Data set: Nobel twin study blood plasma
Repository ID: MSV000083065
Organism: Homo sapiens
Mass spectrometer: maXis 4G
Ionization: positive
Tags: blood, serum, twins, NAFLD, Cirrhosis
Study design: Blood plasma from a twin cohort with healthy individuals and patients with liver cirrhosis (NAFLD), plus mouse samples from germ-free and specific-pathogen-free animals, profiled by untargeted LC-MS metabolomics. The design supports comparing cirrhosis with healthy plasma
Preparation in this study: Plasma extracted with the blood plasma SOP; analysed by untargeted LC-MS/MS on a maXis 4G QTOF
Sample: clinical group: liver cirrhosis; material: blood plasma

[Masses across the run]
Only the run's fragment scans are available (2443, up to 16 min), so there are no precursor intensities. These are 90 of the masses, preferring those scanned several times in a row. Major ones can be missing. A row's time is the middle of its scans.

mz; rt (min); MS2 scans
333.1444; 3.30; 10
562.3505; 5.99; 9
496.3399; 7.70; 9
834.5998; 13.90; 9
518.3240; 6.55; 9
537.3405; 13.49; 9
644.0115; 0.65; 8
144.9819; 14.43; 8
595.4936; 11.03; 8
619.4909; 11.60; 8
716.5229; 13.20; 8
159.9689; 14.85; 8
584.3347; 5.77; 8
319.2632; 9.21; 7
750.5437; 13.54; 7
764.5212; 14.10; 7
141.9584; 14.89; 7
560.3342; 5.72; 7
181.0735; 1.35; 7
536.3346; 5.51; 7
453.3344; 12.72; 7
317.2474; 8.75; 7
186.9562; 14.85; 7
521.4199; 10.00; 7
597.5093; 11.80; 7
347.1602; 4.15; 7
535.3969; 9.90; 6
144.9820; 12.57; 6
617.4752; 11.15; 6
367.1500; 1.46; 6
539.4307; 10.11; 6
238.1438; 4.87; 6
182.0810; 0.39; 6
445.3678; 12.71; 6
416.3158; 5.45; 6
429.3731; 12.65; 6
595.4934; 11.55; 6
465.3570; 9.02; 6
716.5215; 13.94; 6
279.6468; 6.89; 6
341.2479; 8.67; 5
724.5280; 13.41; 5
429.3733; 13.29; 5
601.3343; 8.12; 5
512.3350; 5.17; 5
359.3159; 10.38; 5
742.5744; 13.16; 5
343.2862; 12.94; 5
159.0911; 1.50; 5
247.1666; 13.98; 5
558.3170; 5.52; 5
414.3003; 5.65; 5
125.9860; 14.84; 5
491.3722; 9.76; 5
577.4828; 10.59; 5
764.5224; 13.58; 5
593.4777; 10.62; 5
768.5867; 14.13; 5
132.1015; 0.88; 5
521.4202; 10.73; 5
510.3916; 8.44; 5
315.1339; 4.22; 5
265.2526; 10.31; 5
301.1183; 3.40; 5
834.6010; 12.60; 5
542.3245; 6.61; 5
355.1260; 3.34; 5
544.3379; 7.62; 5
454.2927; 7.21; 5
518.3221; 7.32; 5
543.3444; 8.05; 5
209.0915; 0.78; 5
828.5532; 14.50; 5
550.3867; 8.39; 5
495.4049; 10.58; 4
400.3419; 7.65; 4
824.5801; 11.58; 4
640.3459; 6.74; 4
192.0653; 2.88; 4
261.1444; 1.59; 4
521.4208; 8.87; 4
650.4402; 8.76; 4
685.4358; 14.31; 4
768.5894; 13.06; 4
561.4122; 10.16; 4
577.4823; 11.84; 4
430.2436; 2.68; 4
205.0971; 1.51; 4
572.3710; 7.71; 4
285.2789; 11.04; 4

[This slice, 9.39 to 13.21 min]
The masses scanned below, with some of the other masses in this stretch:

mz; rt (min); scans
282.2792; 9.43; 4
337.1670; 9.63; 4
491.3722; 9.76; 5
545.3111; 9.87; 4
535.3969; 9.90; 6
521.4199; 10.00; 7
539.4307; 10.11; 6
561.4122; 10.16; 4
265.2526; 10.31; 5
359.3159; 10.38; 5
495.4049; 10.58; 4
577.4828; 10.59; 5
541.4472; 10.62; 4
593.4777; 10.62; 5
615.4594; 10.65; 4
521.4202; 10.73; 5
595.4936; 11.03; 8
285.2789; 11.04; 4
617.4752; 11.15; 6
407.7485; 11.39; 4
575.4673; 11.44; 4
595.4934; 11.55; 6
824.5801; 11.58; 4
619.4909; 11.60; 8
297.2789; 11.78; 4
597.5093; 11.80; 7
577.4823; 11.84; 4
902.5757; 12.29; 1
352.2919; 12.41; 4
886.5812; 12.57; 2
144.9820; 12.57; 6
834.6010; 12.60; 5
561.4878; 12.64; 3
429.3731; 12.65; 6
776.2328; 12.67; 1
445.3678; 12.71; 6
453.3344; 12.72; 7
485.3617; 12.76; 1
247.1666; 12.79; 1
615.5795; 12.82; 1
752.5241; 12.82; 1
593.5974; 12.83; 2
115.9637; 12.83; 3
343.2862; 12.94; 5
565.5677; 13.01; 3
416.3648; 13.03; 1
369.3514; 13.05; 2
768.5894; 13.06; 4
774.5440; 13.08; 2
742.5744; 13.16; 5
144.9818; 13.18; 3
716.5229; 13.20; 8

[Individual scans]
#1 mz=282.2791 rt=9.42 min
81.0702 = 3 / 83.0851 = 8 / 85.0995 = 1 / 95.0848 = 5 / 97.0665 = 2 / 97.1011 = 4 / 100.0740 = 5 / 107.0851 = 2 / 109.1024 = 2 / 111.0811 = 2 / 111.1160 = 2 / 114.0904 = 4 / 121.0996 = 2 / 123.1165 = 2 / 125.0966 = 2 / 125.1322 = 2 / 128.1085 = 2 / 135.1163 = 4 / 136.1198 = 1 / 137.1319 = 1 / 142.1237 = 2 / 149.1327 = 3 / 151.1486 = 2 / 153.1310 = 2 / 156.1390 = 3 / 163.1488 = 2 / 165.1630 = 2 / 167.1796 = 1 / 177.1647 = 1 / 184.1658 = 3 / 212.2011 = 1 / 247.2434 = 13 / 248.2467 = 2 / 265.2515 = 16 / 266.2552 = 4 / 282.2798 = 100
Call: Likely formula C18H35NO ([M+H]+, ion C18H36NO+). Class: Fatty Acyls.
Annotated peaks: 282.2798: precursor; 265.2515: C18H33O+; 212.2011: C13H26NO+; 167.1796: C12H23+; 165.1630: C12H21+; 151.1486: C11H19+; 149.1327: C11H17+; 137.1319: C10H17+; 135.1163: C10H15+; 125.1322: C9H17+; 125.0966: C8H13O+; 123.1165: C9H15+; 114.0904: C6H12NO+; 111.1160: C8H15+; 111.0811: C7H11O+; 107.0851: C8H11+; 97.1011: C7H13+; 95.0848: C7H11+; 83.0851: C6H11+; 81.0702: C6H9+

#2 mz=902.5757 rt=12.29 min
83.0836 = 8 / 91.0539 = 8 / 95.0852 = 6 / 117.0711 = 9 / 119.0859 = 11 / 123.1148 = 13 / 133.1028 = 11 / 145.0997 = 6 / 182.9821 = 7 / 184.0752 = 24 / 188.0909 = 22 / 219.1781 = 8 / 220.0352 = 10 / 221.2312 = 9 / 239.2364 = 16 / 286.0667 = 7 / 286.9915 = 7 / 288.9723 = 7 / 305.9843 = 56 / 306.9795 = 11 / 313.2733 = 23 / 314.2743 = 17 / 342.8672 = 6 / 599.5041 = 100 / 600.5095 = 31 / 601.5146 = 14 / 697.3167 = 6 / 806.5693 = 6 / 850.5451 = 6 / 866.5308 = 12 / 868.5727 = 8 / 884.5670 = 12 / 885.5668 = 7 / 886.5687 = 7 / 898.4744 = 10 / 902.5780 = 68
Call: [M+H]+ of C47H84NO13P; a weak lead is CCCCCC=CCC=CCC=CCC=CCCCC(=O)OC(COC(=O)CCCCCCCCCCCCCCC)COP(=O)(O)OCCNCC1(O)OCC(O)C(O)C1O or something close to it.
Annotated peaks: 902.5780: precursor; 866.5308: C47H79O12P+•; 850.5451: C43H81NO13P+; 806.5693: C46H81NO8P+; 599.5041: C39H67O4+; 313.2733: C19H37O3+; 305.9843: C5H9NO12P+; 239.2364: C16H31O+; 220.0352: C11H8O5+•; 188.0909: C8H14NO4+; 184.0752: C12H10NO+; 119.0859: C9H11+; 95.0852: C7H11+; 91.0539: C7H7+

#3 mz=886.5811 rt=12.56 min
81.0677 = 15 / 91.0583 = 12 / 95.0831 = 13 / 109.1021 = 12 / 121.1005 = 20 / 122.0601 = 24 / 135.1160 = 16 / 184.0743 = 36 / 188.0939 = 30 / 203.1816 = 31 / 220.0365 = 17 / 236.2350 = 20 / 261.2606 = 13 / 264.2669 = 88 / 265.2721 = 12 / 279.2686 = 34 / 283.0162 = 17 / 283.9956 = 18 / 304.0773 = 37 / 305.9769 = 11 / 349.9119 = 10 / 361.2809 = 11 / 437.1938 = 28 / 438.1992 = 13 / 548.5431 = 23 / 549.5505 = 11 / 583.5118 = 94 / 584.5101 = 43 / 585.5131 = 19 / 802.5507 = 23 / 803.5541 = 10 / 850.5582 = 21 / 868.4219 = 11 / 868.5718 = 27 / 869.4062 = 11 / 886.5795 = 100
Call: Tentative composition C47H85NO12P+. Another ion of the same compound would help confirm this.

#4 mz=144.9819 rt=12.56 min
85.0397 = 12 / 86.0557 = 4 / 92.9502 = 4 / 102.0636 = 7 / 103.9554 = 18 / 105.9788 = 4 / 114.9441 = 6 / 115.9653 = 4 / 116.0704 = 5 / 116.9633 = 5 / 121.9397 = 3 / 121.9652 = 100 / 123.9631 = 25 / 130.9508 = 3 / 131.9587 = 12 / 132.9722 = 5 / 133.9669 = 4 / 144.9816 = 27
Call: Reads as inorganic or metal-containing ion.

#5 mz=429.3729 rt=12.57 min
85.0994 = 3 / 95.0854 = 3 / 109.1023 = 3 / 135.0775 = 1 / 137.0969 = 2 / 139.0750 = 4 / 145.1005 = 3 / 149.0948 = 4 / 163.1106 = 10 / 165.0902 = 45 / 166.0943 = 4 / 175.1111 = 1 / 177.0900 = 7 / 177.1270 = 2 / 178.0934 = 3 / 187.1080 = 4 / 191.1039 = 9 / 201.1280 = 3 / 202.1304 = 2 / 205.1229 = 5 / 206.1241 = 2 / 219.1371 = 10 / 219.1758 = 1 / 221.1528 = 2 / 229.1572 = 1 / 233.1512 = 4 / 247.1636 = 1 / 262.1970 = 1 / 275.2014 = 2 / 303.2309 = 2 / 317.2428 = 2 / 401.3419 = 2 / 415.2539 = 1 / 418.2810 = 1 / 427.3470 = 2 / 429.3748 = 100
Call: Ranked ion formulas (unconfirmed): C29H49O2+ 0.68. If C29H49O2+: assigned ions: 401.3419 C27H45O2+, 303.2309 C20H31O2+, 219.1371 C14H19O2+, 177.0900 C11H13O2+, 165.0902 C10H13O2+, 163.1106 C11H15O+, 149.0948 C10H13O+, 145.1005 C11H13+, 139.0750 C8H11O2+, 95.0854 C7H11+.

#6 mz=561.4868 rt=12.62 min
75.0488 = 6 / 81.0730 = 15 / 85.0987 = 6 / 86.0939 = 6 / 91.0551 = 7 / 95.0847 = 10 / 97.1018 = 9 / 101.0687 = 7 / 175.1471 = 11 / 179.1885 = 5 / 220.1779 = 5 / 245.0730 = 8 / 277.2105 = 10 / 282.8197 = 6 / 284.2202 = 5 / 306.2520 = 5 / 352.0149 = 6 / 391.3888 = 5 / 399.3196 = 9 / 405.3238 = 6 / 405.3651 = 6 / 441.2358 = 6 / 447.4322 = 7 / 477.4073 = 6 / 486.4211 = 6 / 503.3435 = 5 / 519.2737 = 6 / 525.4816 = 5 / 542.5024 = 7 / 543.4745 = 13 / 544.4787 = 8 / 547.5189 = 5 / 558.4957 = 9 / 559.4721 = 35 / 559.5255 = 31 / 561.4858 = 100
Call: Tentative composition C36H65O4+. This scan alone may not settle the call.

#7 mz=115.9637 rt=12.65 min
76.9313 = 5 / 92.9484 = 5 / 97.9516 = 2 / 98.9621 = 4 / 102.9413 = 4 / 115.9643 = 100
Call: Reads as inorganic or metal-containing ion.

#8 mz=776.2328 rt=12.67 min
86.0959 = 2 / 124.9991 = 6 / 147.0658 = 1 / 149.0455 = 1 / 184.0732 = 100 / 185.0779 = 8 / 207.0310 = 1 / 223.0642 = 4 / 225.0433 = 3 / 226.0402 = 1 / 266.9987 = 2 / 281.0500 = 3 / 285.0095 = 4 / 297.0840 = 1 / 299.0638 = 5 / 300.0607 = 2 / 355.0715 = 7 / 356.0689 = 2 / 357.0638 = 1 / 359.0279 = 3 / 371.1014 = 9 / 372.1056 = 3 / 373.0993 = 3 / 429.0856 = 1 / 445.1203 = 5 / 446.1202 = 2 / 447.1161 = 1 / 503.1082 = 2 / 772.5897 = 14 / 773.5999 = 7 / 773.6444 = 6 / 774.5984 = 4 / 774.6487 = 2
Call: Reads as siloxane background ion. This scan alone may not settle the call.

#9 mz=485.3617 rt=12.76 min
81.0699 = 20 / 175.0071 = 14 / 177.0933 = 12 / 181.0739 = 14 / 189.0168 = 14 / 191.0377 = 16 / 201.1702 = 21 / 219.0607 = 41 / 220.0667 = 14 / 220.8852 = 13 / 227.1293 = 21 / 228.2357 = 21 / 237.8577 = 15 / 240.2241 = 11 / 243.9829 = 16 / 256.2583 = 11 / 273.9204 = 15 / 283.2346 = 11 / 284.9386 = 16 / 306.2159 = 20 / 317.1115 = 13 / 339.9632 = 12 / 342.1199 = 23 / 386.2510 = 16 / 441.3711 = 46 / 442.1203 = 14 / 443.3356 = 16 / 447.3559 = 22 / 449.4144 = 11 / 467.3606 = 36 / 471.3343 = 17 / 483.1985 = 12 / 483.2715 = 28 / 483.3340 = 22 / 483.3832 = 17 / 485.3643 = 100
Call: Mass differences fit CO2 to 441.3711. Small ions: 81.0699 C6H9+.

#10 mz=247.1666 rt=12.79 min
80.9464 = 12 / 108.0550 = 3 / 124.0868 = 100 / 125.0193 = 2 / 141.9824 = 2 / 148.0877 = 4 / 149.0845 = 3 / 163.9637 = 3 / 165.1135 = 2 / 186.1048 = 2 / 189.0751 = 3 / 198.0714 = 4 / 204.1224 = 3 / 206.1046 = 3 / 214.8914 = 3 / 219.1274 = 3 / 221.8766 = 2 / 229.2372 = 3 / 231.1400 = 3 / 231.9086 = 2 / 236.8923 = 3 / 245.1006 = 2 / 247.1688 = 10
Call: Ion formula C12H19N6+; adduct and structure open. This scan alone may not settle the call.
Annotated peaks: 247.1688: precursor; 124.0868: C6H10N3+

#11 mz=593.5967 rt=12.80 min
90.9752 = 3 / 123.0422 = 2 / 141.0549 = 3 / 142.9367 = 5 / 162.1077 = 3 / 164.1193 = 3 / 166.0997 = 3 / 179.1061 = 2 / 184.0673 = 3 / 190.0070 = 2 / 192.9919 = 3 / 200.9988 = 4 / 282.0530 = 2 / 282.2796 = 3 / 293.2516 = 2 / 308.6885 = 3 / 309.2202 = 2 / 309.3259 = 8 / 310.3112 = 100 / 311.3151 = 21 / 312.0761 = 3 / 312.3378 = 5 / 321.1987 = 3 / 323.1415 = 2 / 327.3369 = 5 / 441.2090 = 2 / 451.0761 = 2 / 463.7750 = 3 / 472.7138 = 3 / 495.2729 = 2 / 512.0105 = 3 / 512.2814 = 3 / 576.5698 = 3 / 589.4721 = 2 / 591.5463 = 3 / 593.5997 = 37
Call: Likely formula C38H76N2O2 ([M+H]+, ion C38H77N2O2+).

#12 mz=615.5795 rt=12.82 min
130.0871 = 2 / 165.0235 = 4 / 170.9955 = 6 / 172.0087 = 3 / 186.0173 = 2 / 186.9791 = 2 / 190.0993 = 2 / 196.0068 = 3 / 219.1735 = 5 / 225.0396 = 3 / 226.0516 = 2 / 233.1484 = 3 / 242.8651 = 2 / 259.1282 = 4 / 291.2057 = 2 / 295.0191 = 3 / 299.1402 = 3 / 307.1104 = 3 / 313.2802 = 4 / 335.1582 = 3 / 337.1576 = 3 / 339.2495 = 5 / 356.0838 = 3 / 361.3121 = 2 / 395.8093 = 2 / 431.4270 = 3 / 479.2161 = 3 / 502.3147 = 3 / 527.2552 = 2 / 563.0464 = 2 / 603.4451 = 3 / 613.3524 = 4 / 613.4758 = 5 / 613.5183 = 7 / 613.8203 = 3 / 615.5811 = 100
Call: Elutes with scan 11, and together they fit one molecule, C38H76N2O2, as [M+H]+ there and [M+Na]+ here. That would make the ion C38H76N2NaO2+.

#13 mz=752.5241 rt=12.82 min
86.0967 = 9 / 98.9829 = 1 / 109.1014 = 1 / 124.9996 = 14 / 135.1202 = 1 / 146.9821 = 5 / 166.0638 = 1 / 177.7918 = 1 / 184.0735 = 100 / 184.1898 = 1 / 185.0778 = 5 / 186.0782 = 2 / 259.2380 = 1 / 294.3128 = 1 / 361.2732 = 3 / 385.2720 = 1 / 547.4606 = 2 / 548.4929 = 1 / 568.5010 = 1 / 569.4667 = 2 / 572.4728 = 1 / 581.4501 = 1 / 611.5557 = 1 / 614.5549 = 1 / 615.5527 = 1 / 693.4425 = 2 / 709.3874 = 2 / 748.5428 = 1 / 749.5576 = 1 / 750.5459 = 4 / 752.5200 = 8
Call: Likely the lipid PC 34:5 (C42H74NO8P, [M+H]+). This scan alone may not settle the call.
Annotated peaks: 752.5200: precursor; 184.0735: C5H15NO4P+; 124.9996: C2H6O4P+; 86.0967: C5H12N+

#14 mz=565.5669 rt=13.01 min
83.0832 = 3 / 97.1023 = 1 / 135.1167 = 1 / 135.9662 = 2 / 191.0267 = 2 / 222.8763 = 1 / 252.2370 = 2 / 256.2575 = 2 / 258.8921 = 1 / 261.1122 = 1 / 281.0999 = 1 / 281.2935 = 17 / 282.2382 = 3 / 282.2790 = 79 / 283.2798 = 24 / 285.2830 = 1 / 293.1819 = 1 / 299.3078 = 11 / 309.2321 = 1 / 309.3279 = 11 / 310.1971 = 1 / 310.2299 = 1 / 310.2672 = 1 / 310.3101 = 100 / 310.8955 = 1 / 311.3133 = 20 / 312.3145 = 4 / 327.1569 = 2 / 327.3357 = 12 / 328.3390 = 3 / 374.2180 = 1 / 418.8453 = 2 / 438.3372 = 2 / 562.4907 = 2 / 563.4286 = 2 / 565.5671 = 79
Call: Likely N-[2-(hexadecanoylamino)ethyl]octadecanamide, CCCCCCCCCCCCCCCCCC(=O)NCCNC(=O)CCCCCCCCCCCCCCC or a close isomer (C36H72N2O2, [M+H]+). Class: Fatty Acyls. This scan alone may not settle the call.
Annotated peaks: 565.5671: precursor; 327.3357: C20H43N2O+; 310.3101: C20H40NO+; 282.2790: C18H36NO+; 281.2935: C18H37N2+

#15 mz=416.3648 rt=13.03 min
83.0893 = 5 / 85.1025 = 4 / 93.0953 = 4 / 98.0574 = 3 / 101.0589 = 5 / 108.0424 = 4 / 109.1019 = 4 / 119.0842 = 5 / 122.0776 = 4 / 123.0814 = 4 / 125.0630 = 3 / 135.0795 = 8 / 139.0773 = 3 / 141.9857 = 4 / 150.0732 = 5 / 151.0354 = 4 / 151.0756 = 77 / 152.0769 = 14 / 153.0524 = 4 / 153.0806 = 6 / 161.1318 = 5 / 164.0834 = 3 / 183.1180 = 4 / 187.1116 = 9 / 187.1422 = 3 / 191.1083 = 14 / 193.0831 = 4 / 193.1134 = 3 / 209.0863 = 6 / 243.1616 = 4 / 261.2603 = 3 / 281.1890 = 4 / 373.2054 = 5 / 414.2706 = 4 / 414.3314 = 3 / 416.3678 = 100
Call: Small ions: 161.1318 C12H17+, 151.0756 C9H11O2+. Ranked ion formulas (unconfirmed): C24H51NO2P+ 0.09.

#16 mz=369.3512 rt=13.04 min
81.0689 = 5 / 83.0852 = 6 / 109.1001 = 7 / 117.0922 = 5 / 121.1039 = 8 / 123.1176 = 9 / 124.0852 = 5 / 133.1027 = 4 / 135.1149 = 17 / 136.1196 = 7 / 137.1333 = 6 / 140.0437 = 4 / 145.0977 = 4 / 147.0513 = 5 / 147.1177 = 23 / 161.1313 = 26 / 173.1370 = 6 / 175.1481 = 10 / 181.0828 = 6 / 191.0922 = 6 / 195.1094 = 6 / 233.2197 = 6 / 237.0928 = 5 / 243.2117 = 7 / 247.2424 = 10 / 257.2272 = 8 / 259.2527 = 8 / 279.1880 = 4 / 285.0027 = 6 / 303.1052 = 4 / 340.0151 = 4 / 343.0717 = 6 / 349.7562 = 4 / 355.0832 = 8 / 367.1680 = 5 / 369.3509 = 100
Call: Ion formula C27H45+; adduct and structure open.

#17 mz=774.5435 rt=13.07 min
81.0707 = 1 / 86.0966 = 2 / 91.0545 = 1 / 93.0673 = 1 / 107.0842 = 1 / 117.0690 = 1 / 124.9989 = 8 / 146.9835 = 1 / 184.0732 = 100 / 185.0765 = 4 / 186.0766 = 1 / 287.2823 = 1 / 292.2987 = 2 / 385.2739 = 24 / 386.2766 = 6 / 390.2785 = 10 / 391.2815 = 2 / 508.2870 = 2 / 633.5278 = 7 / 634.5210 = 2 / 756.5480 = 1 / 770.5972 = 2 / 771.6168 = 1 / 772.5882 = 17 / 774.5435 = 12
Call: Tentative composition C45H77NO7P+.
Annotated peaks: 774.5435: precursor; 390.2785: C27H36NO+; 385.2739: C25H37O3+; 184.0732: C5H15NO4P+; 124.9989: C2H6O4P+

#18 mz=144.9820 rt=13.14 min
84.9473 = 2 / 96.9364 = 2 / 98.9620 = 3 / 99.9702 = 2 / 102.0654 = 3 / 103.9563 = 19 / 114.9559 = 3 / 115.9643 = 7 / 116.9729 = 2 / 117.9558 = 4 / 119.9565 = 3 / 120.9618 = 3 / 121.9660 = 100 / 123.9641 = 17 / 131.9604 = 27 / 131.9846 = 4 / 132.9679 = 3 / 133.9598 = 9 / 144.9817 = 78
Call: Reads as inorganic or metal-containing ion.

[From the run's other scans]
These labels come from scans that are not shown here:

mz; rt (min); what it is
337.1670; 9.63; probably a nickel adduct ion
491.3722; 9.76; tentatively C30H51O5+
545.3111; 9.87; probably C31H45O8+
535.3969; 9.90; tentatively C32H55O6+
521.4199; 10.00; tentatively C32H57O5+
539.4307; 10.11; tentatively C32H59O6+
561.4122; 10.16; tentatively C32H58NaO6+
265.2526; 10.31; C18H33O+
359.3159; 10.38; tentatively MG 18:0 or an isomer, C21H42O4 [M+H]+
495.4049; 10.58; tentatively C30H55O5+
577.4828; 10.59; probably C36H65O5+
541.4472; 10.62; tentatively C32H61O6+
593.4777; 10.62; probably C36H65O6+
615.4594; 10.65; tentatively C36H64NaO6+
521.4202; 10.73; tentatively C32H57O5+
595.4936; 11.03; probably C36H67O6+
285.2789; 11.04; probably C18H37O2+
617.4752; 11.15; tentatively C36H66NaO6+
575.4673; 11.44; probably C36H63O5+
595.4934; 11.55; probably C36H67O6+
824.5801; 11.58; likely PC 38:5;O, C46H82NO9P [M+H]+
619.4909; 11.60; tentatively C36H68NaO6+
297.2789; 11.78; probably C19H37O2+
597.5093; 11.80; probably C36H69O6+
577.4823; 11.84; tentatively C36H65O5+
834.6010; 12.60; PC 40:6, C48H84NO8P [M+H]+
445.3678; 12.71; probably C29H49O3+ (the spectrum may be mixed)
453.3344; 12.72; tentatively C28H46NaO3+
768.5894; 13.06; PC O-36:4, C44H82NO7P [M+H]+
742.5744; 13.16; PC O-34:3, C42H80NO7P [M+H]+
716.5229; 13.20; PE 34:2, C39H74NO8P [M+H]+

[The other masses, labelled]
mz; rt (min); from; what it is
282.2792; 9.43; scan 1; probably C18H35NO [M+H]+
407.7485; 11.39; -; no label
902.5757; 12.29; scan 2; tentatively CCCCCC=CCC=CCC=CCC=CCCCC(=O)OC(COC(=O)CCCCCCCCCCCCCCC)COP(=O)(O)OCCNCC1(O)OCC(O)C(O)C1O or an isomer, C47H84NO13P [M+H]+
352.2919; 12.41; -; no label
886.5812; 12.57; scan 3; tentatively C47H85NO12P+
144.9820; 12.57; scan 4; probably an inorganic or metal-containing ion
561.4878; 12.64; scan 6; tentatively C36H65O4+
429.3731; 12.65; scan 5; no label
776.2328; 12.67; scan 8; probably a siloxane background ion
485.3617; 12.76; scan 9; no label
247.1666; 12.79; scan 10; probably C12H19N6+
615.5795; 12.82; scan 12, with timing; probably [M+Na]+ of the molecule that gives 593.5974 (C38H76N2O2)
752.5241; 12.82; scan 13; likely PC 34:5, C42H74NO8P [M+H]+
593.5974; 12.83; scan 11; probably C38H76N2O2 [M+H]+
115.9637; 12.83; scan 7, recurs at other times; probably an inorganic or metal-containing ion (perhaps background, or a peak's tail)
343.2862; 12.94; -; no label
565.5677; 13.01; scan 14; likely N-[2-(hexadecanoylamino)ethyl]octadecanamide or an isomer, C36H72N2O2 [M+H]+, usually a lab contaminant
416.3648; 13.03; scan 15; no label
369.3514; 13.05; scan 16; probably C27H45+
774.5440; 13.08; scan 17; tentatively C45H77NO7P+
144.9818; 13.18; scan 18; probably an inorganic or metal-containing ion

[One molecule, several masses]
- At 12.83 min, 2 masses probably come from one molecule, C38H76N2O2: 593.5974 [M+H]+ and 615.5795 [M+Na]+.